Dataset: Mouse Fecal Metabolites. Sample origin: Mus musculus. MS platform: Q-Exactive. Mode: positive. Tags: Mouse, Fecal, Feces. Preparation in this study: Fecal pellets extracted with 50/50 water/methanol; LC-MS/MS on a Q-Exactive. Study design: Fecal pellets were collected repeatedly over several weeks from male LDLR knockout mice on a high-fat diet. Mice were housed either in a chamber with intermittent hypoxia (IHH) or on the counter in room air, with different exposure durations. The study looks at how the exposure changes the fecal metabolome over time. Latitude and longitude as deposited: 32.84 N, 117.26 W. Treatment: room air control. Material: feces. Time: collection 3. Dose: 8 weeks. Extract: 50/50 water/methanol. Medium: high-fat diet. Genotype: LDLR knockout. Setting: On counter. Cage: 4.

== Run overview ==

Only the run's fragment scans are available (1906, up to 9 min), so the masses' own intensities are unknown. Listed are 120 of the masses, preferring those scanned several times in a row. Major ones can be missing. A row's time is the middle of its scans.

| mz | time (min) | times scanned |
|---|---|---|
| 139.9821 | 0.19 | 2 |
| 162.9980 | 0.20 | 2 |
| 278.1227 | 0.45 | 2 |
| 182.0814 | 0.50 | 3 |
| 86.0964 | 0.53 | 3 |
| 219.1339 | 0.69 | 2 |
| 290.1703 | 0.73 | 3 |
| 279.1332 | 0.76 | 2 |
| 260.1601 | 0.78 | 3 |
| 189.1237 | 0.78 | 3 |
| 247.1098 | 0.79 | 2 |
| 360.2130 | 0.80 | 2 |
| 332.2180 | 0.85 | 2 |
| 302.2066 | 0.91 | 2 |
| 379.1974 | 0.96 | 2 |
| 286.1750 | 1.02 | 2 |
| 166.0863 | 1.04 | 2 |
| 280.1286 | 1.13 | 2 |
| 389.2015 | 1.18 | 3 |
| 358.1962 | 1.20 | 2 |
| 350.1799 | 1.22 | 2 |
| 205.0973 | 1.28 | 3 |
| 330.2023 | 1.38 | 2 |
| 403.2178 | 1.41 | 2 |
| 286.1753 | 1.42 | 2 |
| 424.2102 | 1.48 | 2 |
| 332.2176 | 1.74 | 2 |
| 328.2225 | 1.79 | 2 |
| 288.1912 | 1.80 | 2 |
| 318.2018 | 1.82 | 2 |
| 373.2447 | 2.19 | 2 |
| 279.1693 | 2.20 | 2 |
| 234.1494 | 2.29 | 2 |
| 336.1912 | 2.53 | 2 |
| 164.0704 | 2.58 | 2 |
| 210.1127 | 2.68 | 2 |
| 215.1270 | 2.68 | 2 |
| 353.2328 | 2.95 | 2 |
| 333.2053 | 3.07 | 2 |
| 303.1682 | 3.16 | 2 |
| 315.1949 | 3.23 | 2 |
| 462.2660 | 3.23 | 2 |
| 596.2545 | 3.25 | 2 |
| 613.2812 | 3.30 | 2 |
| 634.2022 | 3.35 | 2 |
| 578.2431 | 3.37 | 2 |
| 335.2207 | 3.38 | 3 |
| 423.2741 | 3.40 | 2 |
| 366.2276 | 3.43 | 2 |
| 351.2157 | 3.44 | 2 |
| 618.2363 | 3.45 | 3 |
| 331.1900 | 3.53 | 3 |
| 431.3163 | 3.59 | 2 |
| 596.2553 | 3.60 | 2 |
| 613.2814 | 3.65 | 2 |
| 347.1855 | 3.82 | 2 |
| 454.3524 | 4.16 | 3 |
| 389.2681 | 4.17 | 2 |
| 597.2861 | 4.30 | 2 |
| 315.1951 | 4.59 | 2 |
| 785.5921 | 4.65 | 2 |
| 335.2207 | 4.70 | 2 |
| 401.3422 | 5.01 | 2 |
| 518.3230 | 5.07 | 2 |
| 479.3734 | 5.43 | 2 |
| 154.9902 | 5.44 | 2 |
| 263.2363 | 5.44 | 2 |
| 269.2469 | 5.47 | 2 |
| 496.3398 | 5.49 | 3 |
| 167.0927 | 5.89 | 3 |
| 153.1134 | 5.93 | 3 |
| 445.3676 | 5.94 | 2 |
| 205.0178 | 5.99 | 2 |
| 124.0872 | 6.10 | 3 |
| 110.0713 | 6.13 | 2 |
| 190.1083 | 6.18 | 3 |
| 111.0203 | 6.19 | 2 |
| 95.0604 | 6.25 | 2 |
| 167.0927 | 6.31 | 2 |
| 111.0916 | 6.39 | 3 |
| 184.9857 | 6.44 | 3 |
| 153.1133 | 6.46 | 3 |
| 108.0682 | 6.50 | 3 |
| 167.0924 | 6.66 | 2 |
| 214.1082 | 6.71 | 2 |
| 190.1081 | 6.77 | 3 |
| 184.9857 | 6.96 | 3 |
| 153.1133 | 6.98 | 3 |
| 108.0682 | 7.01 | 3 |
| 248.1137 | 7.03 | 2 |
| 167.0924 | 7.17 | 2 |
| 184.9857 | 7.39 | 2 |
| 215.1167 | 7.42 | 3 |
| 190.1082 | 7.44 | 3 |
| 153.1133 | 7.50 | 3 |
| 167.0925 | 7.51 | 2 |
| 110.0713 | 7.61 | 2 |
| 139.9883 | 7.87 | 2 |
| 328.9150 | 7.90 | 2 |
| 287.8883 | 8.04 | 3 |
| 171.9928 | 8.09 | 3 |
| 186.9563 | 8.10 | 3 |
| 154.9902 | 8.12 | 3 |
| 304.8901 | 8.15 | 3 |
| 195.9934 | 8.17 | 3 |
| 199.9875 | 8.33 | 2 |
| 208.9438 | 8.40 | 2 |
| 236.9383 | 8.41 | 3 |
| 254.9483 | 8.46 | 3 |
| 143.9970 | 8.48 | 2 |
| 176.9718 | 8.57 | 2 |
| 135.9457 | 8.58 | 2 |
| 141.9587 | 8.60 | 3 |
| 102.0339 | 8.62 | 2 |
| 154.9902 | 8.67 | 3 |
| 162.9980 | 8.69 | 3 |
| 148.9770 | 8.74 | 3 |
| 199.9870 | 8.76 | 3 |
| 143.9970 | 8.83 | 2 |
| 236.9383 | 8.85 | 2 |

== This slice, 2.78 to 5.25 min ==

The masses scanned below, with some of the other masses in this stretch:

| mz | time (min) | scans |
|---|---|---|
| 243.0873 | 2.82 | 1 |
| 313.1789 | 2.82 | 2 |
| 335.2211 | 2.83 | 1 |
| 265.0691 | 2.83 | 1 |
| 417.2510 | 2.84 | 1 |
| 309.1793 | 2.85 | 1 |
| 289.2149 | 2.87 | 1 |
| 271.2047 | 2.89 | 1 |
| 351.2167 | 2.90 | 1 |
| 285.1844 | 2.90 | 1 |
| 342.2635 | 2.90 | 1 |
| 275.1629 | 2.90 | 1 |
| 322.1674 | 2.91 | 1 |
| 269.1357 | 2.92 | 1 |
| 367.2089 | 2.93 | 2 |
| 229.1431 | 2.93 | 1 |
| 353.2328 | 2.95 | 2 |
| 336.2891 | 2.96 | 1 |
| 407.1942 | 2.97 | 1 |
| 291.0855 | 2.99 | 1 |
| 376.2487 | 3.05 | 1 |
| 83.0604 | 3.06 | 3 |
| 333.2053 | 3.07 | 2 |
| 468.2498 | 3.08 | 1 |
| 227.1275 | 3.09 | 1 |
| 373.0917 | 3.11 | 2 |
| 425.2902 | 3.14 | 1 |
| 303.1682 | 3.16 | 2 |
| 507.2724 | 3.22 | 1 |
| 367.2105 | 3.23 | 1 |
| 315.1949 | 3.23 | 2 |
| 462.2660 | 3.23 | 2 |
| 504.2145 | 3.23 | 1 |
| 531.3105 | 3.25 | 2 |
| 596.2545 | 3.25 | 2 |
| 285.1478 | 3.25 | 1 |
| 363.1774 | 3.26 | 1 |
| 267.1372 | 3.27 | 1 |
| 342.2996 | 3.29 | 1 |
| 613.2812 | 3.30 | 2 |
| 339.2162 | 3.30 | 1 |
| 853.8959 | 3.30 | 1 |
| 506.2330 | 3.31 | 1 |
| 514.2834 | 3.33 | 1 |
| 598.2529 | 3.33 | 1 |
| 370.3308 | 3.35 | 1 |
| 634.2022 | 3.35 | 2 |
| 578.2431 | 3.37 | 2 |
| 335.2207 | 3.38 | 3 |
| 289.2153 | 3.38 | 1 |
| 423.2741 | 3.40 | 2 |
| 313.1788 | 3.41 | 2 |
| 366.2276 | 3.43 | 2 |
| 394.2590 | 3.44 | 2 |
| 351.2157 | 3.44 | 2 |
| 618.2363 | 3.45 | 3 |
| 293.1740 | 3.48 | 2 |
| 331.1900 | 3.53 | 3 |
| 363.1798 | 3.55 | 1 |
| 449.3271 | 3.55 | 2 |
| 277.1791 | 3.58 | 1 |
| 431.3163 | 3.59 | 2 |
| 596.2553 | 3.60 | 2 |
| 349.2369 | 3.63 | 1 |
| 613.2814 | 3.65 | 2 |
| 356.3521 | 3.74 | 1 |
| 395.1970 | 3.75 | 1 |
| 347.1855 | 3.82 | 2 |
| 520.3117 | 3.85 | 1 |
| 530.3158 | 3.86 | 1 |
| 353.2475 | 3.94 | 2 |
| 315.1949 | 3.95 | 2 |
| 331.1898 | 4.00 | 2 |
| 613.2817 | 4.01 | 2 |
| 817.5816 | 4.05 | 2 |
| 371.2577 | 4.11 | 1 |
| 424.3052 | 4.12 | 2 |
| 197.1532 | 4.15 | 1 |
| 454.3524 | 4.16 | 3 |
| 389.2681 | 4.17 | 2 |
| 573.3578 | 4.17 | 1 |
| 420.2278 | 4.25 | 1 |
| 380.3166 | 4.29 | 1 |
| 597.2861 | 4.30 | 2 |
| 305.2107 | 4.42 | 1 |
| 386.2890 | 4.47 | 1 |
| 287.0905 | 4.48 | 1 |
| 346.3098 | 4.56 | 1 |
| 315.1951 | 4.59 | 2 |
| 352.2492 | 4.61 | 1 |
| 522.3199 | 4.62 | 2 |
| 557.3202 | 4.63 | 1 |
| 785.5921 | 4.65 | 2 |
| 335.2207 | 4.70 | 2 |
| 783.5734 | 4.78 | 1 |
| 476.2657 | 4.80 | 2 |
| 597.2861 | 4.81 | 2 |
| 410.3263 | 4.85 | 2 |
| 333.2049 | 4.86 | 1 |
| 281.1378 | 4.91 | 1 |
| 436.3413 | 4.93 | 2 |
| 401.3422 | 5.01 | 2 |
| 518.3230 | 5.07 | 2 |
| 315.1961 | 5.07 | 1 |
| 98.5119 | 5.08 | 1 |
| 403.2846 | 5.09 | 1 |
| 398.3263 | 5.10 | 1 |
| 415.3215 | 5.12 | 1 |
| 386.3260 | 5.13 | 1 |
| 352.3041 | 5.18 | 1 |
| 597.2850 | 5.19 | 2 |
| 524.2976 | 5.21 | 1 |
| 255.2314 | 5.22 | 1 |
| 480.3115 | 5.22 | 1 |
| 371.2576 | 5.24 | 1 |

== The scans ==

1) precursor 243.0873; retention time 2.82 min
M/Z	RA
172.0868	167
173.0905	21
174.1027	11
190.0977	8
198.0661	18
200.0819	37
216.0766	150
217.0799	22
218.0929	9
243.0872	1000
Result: Neutral formula C12H10N4O2 ([M+H]+); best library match lumichrome, SMILES Oc1nc(O)c2nc3cc(C)c(C)cc3nc2n1.
Fragment ions:
  172.0868 = C10H10N3+ (loss of C2HNO2)
  198.0661 = C11H8N3O+ (loss of CH3NO)
  200.0819 = C11H10N3O+ (loss of HNCO)
  216.0766 = C11H10N3O2+ (loss of HCN)
  243.0872 = C12H11N4O2+ (precursor)

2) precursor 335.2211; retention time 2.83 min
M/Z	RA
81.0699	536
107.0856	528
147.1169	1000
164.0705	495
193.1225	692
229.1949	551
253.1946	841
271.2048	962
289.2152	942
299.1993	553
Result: Losses from the precursor: 2 H2O to 299.1993, CH2O2 to 289.2152, CH2O2 + H2O to 271.2048. Small ions: 147.1169 C11H15+, 107.0856 C8H11+, 81.0699 C6H9+.

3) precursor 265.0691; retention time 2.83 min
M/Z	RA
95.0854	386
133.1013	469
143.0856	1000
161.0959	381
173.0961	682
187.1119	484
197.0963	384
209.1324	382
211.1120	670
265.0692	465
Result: Appears at about the same time as scan 1, and the two masses fit one molecule, C12H10N4O2, as [M+H]+ there and [M+Na]+ here. The ion is then C12H10N4NaO2+.

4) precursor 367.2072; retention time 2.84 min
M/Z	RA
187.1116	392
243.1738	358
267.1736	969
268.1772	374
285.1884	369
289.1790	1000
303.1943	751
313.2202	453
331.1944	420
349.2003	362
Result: Unknown.

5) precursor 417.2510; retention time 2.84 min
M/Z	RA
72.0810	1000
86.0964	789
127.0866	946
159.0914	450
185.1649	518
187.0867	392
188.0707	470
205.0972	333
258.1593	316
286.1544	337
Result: [M+H]+ of C22H32N4O4; a weak lead is CC(C)CC(NC(=O)C(N)C(C)C)C(=O)NC(Cc1c[nH]c2ccccc12)C(=O)O or something close to it. (p = 0.52).
Fragment ions:
  72.0810 = C4H10N+
  86.0964 = C5H12N+
  127.0866 = C6H11N2O+
  159.0914 = C10H11N2+
  185.1649 = C10H21N2O+
  187.0867 = C11H11N2O+
  188.0707 = C11H10NO2+
  205.0972 = C11H13N2O2+
  258.1593 = C15H20N3O+
  286.1544 = C16H20N3O2+
Possible structures for C22H32N4O4 [M+H]+ (probability):
  CC(C)CC(NC(=O)C(N)C(C)C)C(=O)NC(Cc1c[nH]c2ccccc12)C(=O)O (14%)
  CCC(C)C(NC(=O)C(N)C(C)C)C(=O)NC(Cc1c[nH]c2ccccc12)C(=O)O (5%)
  other (81%)

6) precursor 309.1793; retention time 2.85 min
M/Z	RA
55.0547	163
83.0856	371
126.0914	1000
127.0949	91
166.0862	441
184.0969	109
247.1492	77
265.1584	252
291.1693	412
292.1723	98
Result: Losses from the precursor: H2O to 291.1693. Tentative formulas, best first: C16H25N2O4+ 0.83. If right, neutral C16H24N2O4, [M+H]+. If C16H25N2O4+: fragment formulas: 291.1693 C16H23N2O3+, 184.0969 C9H14NO3+, 166.0862 C9H12NO2+, 126.0914 C7H12NO+, 83.0856 C6H11+, 55.0547 C4H7+.

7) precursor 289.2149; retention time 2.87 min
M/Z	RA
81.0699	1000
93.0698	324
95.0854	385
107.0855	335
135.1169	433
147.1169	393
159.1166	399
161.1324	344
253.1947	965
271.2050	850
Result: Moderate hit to Dehydroepiandrosterone, CC12CCC3C(CC=C4CC(O)CCC43C)C1CCC2=O; C19H28O2 as [M+H]+. The formula is firmer than the structure. The spectrum does not separate it from androstanedione (CC12CCC3C(CCC4CC(=O)CCC43C)C1CCC2=O).
Fragment ions:
  81.0699 = C6H9+
  93.0698 = C7H9+
  95.0854 = C7H11+
  107.0855 = C8H11+
  135.1169 = C10H15+
  147.1169 = C11H15+
  159.1166 = C12H15+
  161.1324 = C12H17+
  253.1947 = C19H25+ (loss of 2 H2O)
  271.2050 = C19H27O+ (loss of H2O)

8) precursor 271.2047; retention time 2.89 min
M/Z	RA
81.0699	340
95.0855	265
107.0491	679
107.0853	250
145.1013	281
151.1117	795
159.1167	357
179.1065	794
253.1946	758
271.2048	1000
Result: Comes out with scan 7, and together they fit one molecule, C19H28O2, as [M+H]+ there and [M+H-H2O]+ here. Going by this scan only: Losses from the precursor: H2O to 253.1946. Small ions: 159.1167 C12H15+, 145.1013 C11H13+, 107.0853 C8H11+, 95.0855 C7H11+, 81.0699 C6H9+.

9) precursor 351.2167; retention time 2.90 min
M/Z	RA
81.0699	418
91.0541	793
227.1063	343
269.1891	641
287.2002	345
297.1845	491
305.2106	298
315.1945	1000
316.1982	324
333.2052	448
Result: Losses from the precursor: H2O to 333.2052, 2 H2O to 315.1945, 3 H2O to 297.1845, CH2O2 + H2O to 287.2002. Small ions: 91.0541 C7H7+, 81.0699 C6H9+. Often a marker: 91.0541 (benzyl or tropylium); isomers are possible.

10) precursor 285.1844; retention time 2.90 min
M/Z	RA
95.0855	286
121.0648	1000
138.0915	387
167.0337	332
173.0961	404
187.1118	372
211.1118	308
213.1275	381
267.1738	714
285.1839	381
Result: Losses from the precursor: H2O to 267.1738. Small ions: 95.0855 C7H11+.

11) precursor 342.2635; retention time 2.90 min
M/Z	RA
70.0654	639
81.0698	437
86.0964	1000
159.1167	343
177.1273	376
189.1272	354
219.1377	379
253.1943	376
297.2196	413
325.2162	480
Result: Best ion formula, uncertain: C19H36NO4+. The call may need more than this one scan. (p = 0.54).
Fragment ions:
  70.0654 = C4H8N+
  81.0698 = C6H9+
  86.0964 = C5H12N+
  159.1167 = C12H15+
  177.1273 = C12H17O+
  253.1943 = C19H25+

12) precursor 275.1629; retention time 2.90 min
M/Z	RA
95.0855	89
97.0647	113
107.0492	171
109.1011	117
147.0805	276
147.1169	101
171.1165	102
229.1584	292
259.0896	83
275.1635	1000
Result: Losses from the precursor: CH2O2 to 229.1584. Small ions: 171.1165 C13H15+, 147.1169 C11H15+, 109.1011 C8H13+, 95.0855 C7H11+.

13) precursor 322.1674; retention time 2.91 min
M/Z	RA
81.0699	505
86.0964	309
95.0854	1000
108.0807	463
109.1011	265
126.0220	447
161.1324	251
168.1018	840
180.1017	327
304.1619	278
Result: Small ions: 161.1324 C12H17+, 109.1011 C8H13+, 108.0807 C7H10N+, 95.0854 C7H11+, 86.0964 C5H12N+, 81.0699 C6H9+. Often a marker: 86.0964 (leucine or isoleucine immonium); isomers are possible.

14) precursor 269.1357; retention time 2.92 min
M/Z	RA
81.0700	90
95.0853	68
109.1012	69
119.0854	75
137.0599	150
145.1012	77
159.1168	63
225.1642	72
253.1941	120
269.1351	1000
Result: Small ions: 159.1168 C12H15+, 145.1012 C11H13+, 119.0854 C9H11+, 109.1012 C8H13+, 95.0853 C7H11+, 81.0700 C6H9+.

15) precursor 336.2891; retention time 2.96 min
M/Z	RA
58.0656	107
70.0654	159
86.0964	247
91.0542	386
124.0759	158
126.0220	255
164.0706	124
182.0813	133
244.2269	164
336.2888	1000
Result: Likely formula C21H38NO2 ([M]+, ion C21H38NO2+). (p = 0.80).
Fragment ions:
  58.0656 = C3H8N+
  70.0654 = C4H8N+
  86.0964 = C5H12N+
  91.0542 = C7H7+
  124.0759 = C7H10NO+
  244.2269 = C14H30NO2+ (loss of C7H8)
  336.2888 = C21H38NO2+ (precursor)
Possible structures for C21H38NO2 [M]+ (probability):
  C[N+](C)(CCCCCCCCCCC(O)CO)Cc1ccccc1 (in silico) (20%)
  other (80%)

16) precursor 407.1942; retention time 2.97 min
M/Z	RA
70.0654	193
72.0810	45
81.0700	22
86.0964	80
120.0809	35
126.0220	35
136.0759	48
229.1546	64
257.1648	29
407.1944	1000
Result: Likely formula C22H28N2O4 ([M+Na]+, ion C22H28N2NaO4+). This ion alone may not settle the call. (p = 0.91).
Fragment ions:
  70.0654 = C4H8N+
  72.0810 = C4H10N+
  81.0700 = C6H9+
  86.0964 = C5H12N+
  120.0809 = C8H10N+
  136.0759 = C8H10NO+
  229.1546 = C11H21N2O3+
  257.1648 = C16H21N2O+
  407.1944 = C22H28N2NaO4+ (precursor)

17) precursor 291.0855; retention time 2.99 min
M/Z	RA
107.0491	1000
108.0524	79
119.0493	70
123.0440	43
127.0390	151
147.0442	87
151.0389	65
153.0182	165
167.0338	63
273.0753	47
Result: Likely formula C15H14O6 ([M+H]+, ion C15H15O6+). (p = 0.99).
Fragment ions:
  107.0491 = C7H7O+
  119.0493 = C8H7O+
  123.0440 = C7H7O2+
  127.0390 = C6H7O3+
  147.0442 = C9H7O2+
  151.0389 = C8H7O3+
  153.0182 = C7H5O4+
  167.0338 = C8H7O4+
  273.0753 = C15H13O5+ (loss of H2O)
Possible structures for C15H14O6 [M+H]+ (probability):
  Nubigenol, O=C(c1c(O)cc(O)cc1O)C(O)Cc1ccc(O)cc1 (46%)
  other (54%)

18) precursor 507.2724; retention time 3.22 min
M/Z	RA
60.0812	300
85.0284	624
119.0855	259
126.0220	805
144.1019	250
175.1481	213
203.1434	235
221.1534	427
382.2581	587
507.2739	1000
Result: Likely formula C23H42N2O8S ([M+H]+, ion C23H43N2O8S+). (p = 0.77).
Fragment ions:
  60.0812 = C3H10N+
  85.0284 = C4H5O2+
  119.0855 = C9H11+
  126.0220 = C2H8NO3S+
  144.1019 = C7H14NO2+
  175.1481 = C13H19+
  203.1434 = C14H19O+
  221.1534 = C14H21O2+
  382.2581 = C21H36NO5+
  507.2739 = C23H43N2O8S+ (precursor)
Possible structures for C23H42N2O8S [M+H]+ (probability):
  C[N+](C)(C)CC(CC(=O)[O-])OC(=O)CCCCCCCC=CCCCC(=O)NCCS(=O)(=O)O (in silico) (11%)
  other (89%)

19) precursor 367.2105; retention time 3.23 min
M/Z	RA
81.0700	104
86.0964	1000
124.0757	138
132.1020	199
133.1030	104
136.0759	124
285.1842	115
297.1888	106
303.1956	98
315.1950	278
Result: Small ions: 86.0964 C5H12N+, 81.0700 C6H9+. Often a marker: 86.0964 (leucine or isoleucine immonium); isomers are possible.

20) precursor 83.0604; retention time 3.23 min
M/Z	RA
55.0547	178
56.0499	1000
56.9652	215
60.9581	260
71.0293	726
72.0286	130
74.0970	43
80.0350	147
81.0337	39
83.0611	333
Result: Ion formula C4H7N2+; adduct and structure open. A better scan would help confirm this.

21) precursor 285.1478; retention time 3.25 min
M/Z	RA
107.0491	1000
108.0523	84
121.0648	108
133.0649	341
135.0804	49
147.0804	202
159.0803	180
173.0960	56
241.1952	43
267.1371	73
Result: [M+H-H2O]+ of Enterodiol (C18H22O4); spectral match. OCC(Cc1cccc(O)c1)C(CO)Cc1cccc(O)c1.
Fragment ions:
  107.0491 = C7H7O+
  121.0648 = C8H9O+
  133.0649 = C9H9O+
  135.0804 = C9H11O+
  147.0804 = C10H11O+
  159.0803 = C11H11O+
  173.0960 = C12H13O+
  267.1371 = C18H19O2+ (loss of H2O)

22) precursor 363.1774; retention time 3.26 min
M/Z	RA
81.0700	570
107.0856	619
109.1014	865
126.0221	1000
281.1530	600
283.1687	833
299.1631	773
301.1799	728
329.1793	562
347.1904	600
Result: Best ion formula, uncertain: C20H27O6+. (p = 0.53).
Fragment ions:
  81.0700 = C6H9+
  107.0856 = C8H11+
  109.1014 = C8H13+
  281.1530 = C19H21O2+
  283.1687 = C19H23O2+ (loss of CH4O4)
  299.1631 = C19H23O3+ (loss of CH2O2 + H2O)
  301.1799 = C19H25O3+ (loss of CH2O3)

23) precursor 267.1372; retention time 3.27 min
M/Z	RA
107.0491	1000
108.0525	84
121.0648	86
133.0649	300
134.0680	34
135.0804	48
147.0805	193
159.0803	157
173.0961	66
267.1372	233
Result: Elutes with scan 21, and together they fit one molecule, C18H22O4, as [M+H-H2O]+ there and [M+H-2H2O]+ here. The ion is then C18H19O2+.
Fragment ions:
  107.0491 = C7H7O+
  121.0648 = C8H9O+
  133.0649 = C9H9O+
  135.0804 = C9H11O+
  147.0805 = C10H11O+
  159.0803 = C11H11O+
  173.0961 = C12H13O+ (loss of C6H6O)
  267.1372 = C18H19O2+ (precursor)
Possible structures for C18H18O2 [M+H]+ (probability):
  4b,5,6,10b,11,12-hexahydrochrysene-2,8-diol, Oc1ccc2c(c1)CCC1c3ccc(O)cc3CCC21 (8%)
  Oc1ccc2c(c1)CCC1(C2)Cc2ccc(O)cc2C1 (5%)
  Oc1ccc2c(c1)CC1(CC2)Cc2ccc(O)cc2C1 (4%)
  other (83%)

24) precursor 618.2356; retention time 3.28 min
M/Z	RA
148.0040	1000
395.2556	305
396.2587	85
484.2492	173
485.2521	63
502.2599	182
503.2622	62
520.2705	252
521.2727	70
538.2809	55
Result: [M+Na]+ of C26H45NO10S2; a weak lead is 3-Sulfocholyltaurine, CC(CCC(=O)NCCS(=O)(=O)O)C1CCC2C3C(O)CC4CC(OS(=O)(=O)O)CCC4(C)C3CC(O)C12C or something close to it. (p = 0.52).
Fragment ions:
  520.2705 = C26H43NNaO6S+ (loss of H2O4S)
  538.2809 = C26H45NNaO7S+ (loss of SO3)
Possible structures for C26H45NO10S2 [M+Na]+ (probability):
  3-Sulfocholyltaurine, CC(CCC(=O)NCCS(=O)(=O)O)C1CCC2C3C(O)CC4CC(OS(=O)(=O)O)CCC4(C)C3CC(O)C12C (14%)
  CC(CCC(=O)NCCS(=O)(=O)O)C1CCC2C3C(OS(=O)(=O)O)CC4CC(O)CCC4(C)C3CC(O)C12C (9%)
  CC(CCC(=O)NCCS(=O)(=O)O)C1CCC2C3C(OS(=O)(=O)O)C(O)C4CC(O)CCC4(C)C3CCC12C (7%)
  other (70%)

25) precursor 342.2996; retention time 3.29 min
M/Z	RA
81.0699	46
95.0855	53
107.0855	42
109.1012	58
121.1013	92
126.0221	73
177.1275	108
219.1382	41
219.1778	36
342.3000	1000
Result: Best ion formula, uncertain: C20H40NO3+. (p = 0.73).
Fragment ions:
  81.0699 = C6H9+
  95.0855 = C7H11+
  107.0855 = C8H11+
  109.1012 = C8H13+
  121.1013 = C9H13+
  177.1275 = C12H17O+
  342.3000 = C20H40NO3+ (precursor)

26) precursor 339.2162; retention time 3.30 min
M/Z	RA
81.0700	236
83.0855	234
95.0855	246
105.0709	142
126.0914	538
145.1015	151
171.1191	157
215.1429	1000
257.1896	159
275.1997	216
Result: Ion formula C19H31O5+; adduct and structure open. A better scan would help confirm this. Much of the strong signal is not assigned to this ion.

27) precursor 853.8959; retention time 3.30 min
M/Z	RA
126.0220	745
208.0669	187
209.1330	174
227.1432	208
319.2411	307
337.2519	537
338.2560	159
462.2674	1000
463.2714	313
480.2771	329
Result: Unassigned.

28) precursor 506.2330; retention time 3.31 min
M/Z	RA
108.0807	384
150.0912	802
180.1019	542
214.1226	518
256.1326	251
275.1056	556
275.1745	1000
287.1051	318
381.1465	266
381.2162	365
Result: Small ions: 108.0807 C7H10N+.

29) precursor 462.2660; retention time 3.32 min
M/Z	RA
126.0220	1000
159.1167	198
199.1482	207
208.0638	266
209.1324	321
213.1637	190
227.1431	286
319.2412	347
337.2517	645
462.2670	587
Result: Best ion formula, uncertain: C26H40NO4S+. (p = 0.64).
Fragment ions:
  126.0220 = C2H8NO3S+
  159.1167 = C12H15+
  199.1482 = C15H19+
  208.0638 = C7H14NO4S+
  209.1324 = C16H17+
  213.1637 = C16H21+
  227.1431 = C16H19O+
  319.2412 = C24H31+
  337.2517 = C24H33O+
  462.2670 = C26H40NO4S+ (precursor)

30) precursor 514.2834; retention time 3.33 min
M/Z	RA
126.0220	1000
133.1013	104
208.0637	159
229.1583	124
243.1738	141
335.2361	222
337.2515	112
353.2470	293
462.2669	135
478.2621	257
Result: [M+H]+ of C26H43NO7S; probably CC(CCC(=O)NCCS(=O)(=O)O)C1CCC2C3C(O)CC4CC(=O)CCC4(C)C3CC(O)C12C or a near isomer. (p = 0.73).
Fragment ions:
  126.0220 = C2H8NO3S+
  133.1013 = C10H13+
  208.0637 = C7H14NO4S+
  229.1583 = C16H21O+
  243.1738 = C17H23O+
  335.2361 = C24H31O+
  337.2515 = C24H33O+
  353.2470 = C24H33O2+
  478.2621 = C26H40NO5S+ (loss of 2 H2O)

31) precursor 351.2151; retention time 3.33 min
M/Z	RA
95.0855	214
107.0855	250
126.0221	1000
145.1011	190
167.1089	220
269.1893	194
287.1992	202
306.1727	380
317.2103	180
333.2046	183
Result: Losses from the precursor: H2O to 333.2046, CH2O2 + H2O to 287.1992. Small ions: 145.1011 C11H13+, 107.0855 C8H11+, 95.0855 C7H11+.

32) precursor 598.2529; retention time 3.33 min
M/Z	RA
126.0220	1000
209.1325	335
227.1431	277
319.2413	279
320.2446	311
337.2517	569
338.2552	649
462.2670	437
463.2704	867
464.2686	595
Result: Not annotated.

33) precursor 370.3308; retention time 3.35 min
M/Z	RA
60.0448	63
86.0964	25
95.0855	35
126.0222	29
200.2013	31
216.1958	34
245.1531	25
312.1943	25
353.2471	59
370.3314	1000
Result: Best ion formula, uncertain: C22H44NO3+. (p = 0.59).
Fragment ions:
  60.0448 = C2H6NO+
  86.0964 = C5H12N+
  95.0855 = C7H11+
  200.2013 = C12H26NO+
  216.1958 = C12H26NO2+
  370.3314 = C22H44NO3+ (precursor)

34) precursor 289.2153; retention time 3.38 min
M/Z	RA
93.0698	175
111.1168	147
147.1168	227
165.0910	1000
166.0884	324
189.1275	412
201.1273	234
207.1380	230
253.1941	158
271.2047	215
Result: Best ion formula, uncertain: C19H29O2+. A better scan would help confirm this. (p = 0.89).
Fragment ions:
  93.0698 = C7H9+
  111.1168 = C8H15+
  147.1168 = C11H15+
  165.0910 = C10H13O2+
  189.1275 = C13H17O+
  201.1273 = C14H17O+ (loss of C5H12O)
  207.1380 = C13H19O2+ (loss of C6H10)
  253.1941 = C19H25+ (loss of 2 H2O)
  271.2047 = C19H27O+ (loss of H2O)

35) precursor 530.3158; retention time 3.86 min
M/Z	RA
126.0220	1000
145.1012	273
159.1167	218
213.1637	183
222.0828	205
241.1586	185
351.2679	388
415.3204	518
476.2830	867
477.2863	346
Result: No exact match. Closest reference: Taurocholic acid, CC(CCC(=O)NCCS(=O)(=O)O)C1CCC2C3C(O)CC4CC(O)CCC4(C)C3CC(O)C12C ([M+H]+ 516.2990), shifted by +14.0157 (+CH2). Ion C27H48NO7S+, neutral C27H47NO7S. The formula is firmer than the structure.
Fragment ions:
  126.0220 = C2H8NO3S+
  145.1012 = C11H13+
  159.1167 = C12H15+
  213.1637 = C16H21+
  241.1586 = C17H21O+
  351.2679 = C25H35O+
  476.2830 = C27H42NO4S+ (loss of 3 H2O)

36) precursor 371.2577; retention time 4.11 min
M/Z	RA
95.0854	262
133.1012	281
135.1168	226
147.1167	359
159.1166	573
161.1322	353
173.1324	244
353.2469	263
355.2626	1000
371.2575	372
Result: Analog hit: 1beta,3alpha,7alpha-Trihydroxy-5beta-cholan-24-oic Acid | CC(CCC(=O)O)C1CCC2C3C(O)CC4CC(O)CC(O)C4(C)C3CCC12C | [M+H-2H2O]+ | delta -2.0157 | -H2. That gives C24H35O3+. The link is tentative.
Fragment ions:
  95.0854 = C7H11+
  133.1012 = C10H13+
  135.1168 = C10H15+
  147.1167 = C11H15+
  159.1166 = C12H15+
  161.1322 = C12H17+
  173.1324 = C13H17+
  353.2469 = C24H33O2+ (loss of H2O)
  371.2575 = C24H35O3+ (precursor)

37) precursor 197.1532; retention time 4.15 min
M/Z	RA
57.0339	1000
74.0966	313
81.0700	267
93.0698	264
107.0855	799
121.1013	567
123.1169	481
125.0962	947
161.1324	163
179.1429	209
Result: Ion formula C12H21O2+; adduct and structure open. (p = 0.99).
Fragment ions:
  57.0339 = C3H5O+
  81.0700 = C6H9+
  93.0698 = C7H9+
  107.0855 = C8H11+ (loss of C4H10O2)
  121.1013 = C9H13+ (loss of C3H8O2)
  123.1169 = C9H15+ (loss of C3H6O2)
  125.0962 = C8H13O+ (loss of C4H8O)
  161.1324 = C12H17+ (loss of 2 H2O)
  179.1429 = C12H19O+ (loss of H2O)

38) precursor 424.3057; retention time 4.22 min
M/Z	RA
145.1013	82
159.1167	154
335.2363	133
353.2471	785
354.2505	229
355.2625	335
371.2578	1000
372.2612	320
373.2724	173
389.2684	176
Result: [M+NH4]+ of C24H38O5; probably 3-Dehydrocholic acid, CC(CCC(=O)O)C1CCC2C3C(O)CC4CC(=O)CCC4(C)C3CC(O)C12C or a near isomer. (p = 0.85).
Fragment ions:
  145.1013 = C11H13+
  159.1167 = C12H15+
  335.2363 = C24H31O+
  353.2471 = C24H33O2+
  371.2578 = C24H35O3+ (loss of 2 H2O + NH3)
  389.2684 = C24H37O4+ (loss of H2O + NH3)
Possible structures for C24H38O5 [M+NH4]+ (probability):
  3-Dehydrocholic acid, CC(CCC(=O)O)C1CCC2C3C(O)CC4CC(=O)CCC4(C)C3CC(O)C12C (38%)
  other (62%)

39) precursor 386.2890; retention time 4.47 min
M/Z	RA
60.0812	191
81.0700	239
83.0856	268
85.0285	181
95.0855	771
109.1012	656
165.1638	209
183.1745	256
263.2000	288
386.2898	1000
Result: Ion formula C21H40NO5+; adduct and structure open. (p = 1.00).
Fragment ions:
  60.0812 = C3H10N+
  81.0700 = C6H9+
  83.0856 = C6H11+
  85.0285 = C4H5O2+
  95.0855 = C7H11+
  109.1012 = C8H13+
  165.1638 = C12H21+
  183.1745 = C12H23O+
  386.2898 = C21H40NO5+ (precursor)

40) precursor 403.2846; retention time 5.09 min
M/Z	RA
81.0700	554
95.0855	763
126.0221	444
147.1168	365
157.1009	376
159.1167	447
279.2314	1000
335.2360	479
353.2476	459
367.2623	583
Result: Ion formula C25H39O4+; adduct and structure open. (p = 1.00).
Fragment ions:
  81.0700 = C6H9+
  95.0855 = C7H11+
  147.1168 = C11H15+
  157.1009 = C12H13+
  159.1167 = C12H15+
  279.2314 = C18H31O2+
  335.2360 = C24H31O+
  353.2476 = C24H33O2+
  367.2623 = C25H35O2+ (loss of 2 H2O)

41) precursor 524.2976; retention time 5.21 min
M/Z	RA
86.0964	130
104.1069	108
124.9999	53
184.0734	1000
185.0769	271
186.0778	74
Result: A weak lead: PC 16:1;O, C24H46NO9P, [M+H]+. (p = 0.69).
Fragment ions:
  86.0964 = C5H12N+
  104.1069 = C5H14NO+
  124.9999 = C2H6O4P+
  184.0734 = C5H15NO4P+

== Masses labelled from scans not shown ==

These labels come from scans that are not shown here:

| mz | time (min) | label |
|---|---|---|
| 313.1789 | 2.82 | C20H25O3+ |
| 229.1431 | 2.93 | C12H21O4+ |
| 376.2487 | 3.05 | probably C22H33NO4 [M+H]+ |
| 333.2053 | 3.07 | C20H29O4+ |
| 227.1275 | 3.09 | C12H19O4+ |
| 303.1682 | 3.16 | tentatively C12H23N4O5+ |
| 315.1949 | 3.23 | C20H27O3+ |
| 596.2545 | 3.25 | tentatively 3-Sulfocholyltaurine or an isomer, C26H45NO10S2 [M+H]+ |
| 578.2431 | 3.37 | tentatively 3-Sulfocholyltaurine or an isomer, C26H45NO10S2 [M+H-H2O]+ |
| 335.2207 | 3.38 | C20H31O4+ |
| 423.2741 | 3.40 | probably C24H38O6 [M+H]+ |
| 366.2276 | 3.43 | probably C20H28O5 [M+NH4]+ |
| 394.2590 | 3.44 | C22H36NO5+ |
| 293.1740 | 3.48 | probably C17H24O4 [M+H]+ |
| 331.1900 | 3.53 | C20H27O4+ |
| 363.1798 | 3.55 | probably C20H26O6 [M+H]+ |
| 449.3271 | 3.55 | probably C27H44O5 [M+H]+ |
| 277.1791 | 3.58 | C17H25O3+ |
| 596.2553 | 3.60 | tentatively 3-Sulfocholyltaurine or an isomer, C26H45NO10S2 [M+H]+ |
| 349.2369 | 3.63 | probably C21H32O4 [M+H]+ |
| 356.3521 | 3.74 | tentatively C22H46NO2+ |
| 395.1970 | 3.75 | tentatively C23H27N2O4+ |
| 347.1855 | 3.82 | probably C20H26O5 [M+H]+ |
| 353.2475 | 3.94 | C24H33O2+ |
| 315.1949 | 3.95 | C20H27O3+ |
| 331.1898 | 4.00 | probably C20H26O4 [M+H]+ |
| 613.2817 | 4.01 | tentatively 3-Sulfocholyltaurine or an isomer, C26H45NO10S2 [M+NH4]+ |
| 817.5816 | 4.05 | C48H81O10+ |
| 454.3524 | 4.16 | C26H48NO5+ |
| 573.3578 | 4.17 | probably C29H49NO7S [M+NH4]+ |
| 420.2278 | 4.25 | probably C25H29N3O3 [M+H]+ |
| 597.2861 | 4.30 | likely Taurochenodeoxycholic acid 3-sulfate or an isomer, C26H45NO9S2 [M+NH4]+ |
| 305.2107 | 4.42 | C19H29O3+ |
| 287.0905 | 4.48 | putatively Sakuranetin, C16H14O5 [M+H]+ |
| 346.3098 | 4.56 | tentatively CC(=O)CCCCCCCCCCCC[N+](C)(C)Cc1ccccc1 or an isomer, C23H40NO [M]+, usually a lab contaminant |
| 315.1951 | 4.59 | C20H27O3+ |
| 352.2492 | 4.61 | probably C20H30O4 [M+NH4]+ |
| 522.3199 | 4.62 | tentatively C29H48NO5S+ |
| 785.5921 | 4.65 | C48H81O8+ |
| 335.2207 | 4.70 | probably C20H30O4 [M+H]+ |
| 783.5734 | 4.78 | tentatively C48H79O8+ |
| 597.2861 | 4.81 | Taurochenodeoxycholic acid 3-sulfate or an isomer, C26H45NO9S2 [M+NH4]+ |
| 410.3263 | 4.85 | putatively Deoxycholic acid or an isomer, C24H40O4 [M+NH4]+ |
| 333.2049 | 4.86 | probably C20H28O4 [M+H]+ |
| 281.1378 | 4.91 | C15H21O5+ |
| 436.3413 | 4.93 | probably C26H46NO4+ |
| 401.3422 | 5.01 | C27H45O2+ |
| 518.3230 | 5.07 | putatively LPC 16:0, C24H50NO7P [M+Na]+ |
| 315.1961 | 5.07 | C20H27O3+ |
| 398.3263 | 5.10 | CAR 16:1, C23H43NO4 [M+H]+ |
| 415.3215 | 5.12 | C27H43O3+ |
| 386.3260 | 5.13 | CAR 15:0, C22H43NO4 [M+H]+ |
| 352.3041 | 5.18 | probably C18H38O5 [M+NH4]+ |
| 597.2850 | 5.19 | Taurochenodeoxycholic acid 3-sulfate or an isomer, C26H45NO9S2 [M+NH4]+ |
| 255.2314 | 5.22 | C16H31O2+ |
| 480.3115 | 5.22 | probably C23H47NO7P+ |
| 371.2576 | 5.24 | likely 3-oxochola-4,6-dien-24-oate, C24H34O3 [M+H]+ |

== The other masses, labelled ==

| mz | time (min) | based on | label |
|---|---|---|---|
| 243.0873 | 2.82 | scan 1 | putatively lumichrome, C12H10N4O2 [M+H]+ |
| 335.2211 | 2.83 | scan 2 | unknown |
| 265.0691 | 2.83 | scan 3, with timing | probably [M+Na]+ of the molecule that gives 243.0873 (putatively lumichrome) |
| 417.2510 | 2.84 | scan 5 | tentatively CC(C)CC(NC(=O)C(N)C(C)C)C(=O)NC(Cc1c[nH]c2ccccc12)C(=O)O or an isomer, C22H32N4O4 [M+H]+ |
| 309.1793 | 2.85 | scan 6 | unknown |
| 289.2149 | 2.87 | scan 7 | tentatively Dehydroepiandrosterone or an isomer, C19H28O2 [M+H]+ |
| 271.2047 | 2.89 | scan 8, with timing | probably [M+H-H2O]+ of the molecule that gives 289.2149 (tentatively Dehydroepiandrosterone or an isomer) |
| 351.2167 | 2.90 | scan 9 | unknown |
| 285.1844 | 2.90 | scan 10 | unknown |
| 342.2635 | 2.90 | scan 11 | tentatively C19H36NO4+ |
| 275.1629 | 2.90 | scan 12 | unknown |
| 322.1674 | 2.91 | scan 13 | unknown |
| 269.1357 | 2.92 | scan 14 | unknown |
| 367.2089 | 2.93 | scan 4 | unknown |
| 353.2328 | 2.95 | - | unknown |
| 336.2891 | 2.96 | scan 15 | probably C21H38NO2 [M]+ |
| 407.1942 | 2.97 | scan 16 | probably C22H28N2O4 [M+Na]+ |
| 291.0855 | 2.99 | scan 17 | probably C15H14O6 [M+H]+ |
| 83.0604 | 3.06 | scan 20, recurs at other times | probably C4H7N2+ (perhaps background, or a peak's tail) |
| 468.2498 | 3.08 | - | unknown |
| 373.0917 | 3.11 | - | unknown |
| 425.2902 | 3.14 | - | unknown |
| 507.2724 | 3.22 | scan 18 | probably C23H42N2O8S [M+H]+ |
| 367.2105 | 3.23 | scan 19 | unknown |
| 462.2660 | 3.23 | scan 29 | tentatively C26H40NO4S+ |
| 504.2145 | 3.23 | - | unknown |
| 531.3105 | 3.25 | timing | probably [M+NH4]+ of the molecule that gives 514.2834 (C26H43NO7S) |
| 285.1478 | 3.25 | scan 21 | putatively Enterodiol, C18H22O4 [M+H-H2O]+ |
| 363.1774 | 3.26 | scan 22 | tentatively C20H27O6+ |
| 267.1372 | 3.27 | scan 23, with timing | probably [M+H-2H2O]+ of the molecule that gives 285.1478 (putatively Enterodiol) |
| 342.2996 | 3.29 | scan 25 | tentatively C20H40NO3+ |
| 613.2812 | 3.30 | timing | probably [M+NH4]+ of the molecule that gives 596.2545 (tentatively 3-Sulfocholyltaurine or an isomer) |
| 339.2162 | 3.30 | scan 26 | probably C19H31O5+ (the spectrum may be mixed) |
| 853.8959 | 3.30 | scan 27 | unknown |
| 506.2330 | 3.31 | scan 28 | unknown |
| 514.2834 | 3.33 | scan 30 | likely CC(CCC(=O)NCCS(=O)(=O)O)C1CCC2C3C(O)CC4CC(=O)CCC4(C)C3CC(O)C12C or an isomer, C26H43NO7S [M+H]+ |
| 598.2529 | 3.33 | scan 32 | unknown |
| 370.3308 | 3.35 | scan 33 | tentatively C22H44NO3+ |
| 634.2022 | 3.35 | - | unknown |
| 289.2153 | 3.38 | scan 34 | tentatively C19H29O2+ |
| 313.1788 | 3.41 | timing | probably [M+H-2H2O]+ of the molecule that gives 366.2276 (C20H28O5) |
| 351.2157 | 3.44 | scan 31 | unknown |
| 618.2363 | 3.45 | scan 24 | tentatively 3-Sulfocholyltaurine or an isomer, C26H45NO10S2 [M+Na]+ |
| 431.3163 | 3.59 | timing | probably [M+H-H2O]+ of the molecule that gives 449.3271 (C27H44O5) |
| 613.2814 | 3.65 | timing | probably [M+NH4]+ of the molecule that gives 596.2553 (tentatively 3-Sulfocholyltaurine or an isomer) |
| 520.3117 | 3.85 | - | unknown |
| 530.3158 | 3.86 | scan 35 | probably C27H47NO7S [M+H]+ |
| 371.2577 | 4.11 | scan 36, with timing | probably [M+H-2H2O]+ of the molecule that gives 424.3052 (likely 3-Dehydrocholic acid or an isomer) |
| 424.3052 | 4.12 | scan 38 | likely 3-Dehydrocholic acid or an isomer, C24H38O5 [M+NH4]+ |
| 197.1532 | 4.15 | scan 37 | C12H21O2+ |
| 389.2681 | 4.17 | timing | probably [M+H-H2O]+ of the molecule that gives 424.3052 (likely 3-Dehydrocholic acid or an isomer) |
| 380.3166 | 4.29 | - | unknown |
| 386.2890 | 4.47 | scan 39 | C21H40NO5+ |
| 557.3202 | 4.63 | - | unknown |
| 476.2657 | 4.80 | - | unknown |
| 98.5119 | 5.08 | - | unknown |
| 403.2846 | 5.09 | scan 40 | C25H39O4+ |
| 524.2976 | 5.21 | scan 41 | tentatively PC 16:1;O, C24H46NO9P [M+H]+ |

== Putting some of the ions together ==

- At 2.82 min, 2 masses probably come from one molecule, putatively lumichrome (C12H10N4O2): 243.0873 [M+H]+ and 265.0691 [M+Na]+.
- At 2.87 min, 2 masses probably come from one molecule, tentatively Dehydroepiandrosterone or an isomer (C19H28O2): 289.2149 [M+H]+ and 271.2047 [M+H-H2O]+.
- At 3.25 min, 2 masses probably come from one molecule, tentatively 3-Sulfocholyltaurine or an isomer (C26H45NO10S2): 596.2545 [M+H]+ and 613.2812 [M+NH4]+.
- At 3.25 min, 2 masses probably come from one molecule, putatively Enterodiol (C18H22O4): 285.1478 [M+H-H2O]+ and 267.1372 [M+H-2H2O]+.
- At 3.33 min, 2 masses probably come from one molecule, likely CC(CCC(=O)NCCS(=O)(=O)O)C1CCC2C3C(O)CC4CC(=O)CCC4(C)C3CC(O)C12C or an isomer (C26H43NO7S): 514.2834 [M+H]+ and 531.3105 [M+NH4]+.
- At 3.43 min, 2 masses probably come from one molecule, C20H28O5: 366.2276 [M+NH4]+ and 313.1788 [M+H-2H2O]+.
- At 3.55 min, 2 masses probably come from one molecule, C27H44O5: 449.3271 [M+H]+ and 431.3163 [M+H-H2O]+.
- At 3.60 min, 2 masses probably come from one molecule, tentatively 3-Sulfocholyltaurine or an isomer (C26H45NO10S2): 596.2553 [M+H]+ and 613.2814 [M+NH4]+.
- At 4.12 min, 3 masses probably come from one molecule, likely 3-Dehydrocholic acid or an isomer (C24H38O5): 424.3052 [M+NH4]+, 389.2681 [M+H-H2O]+ and 371.2577 [M+H-2H2O]+.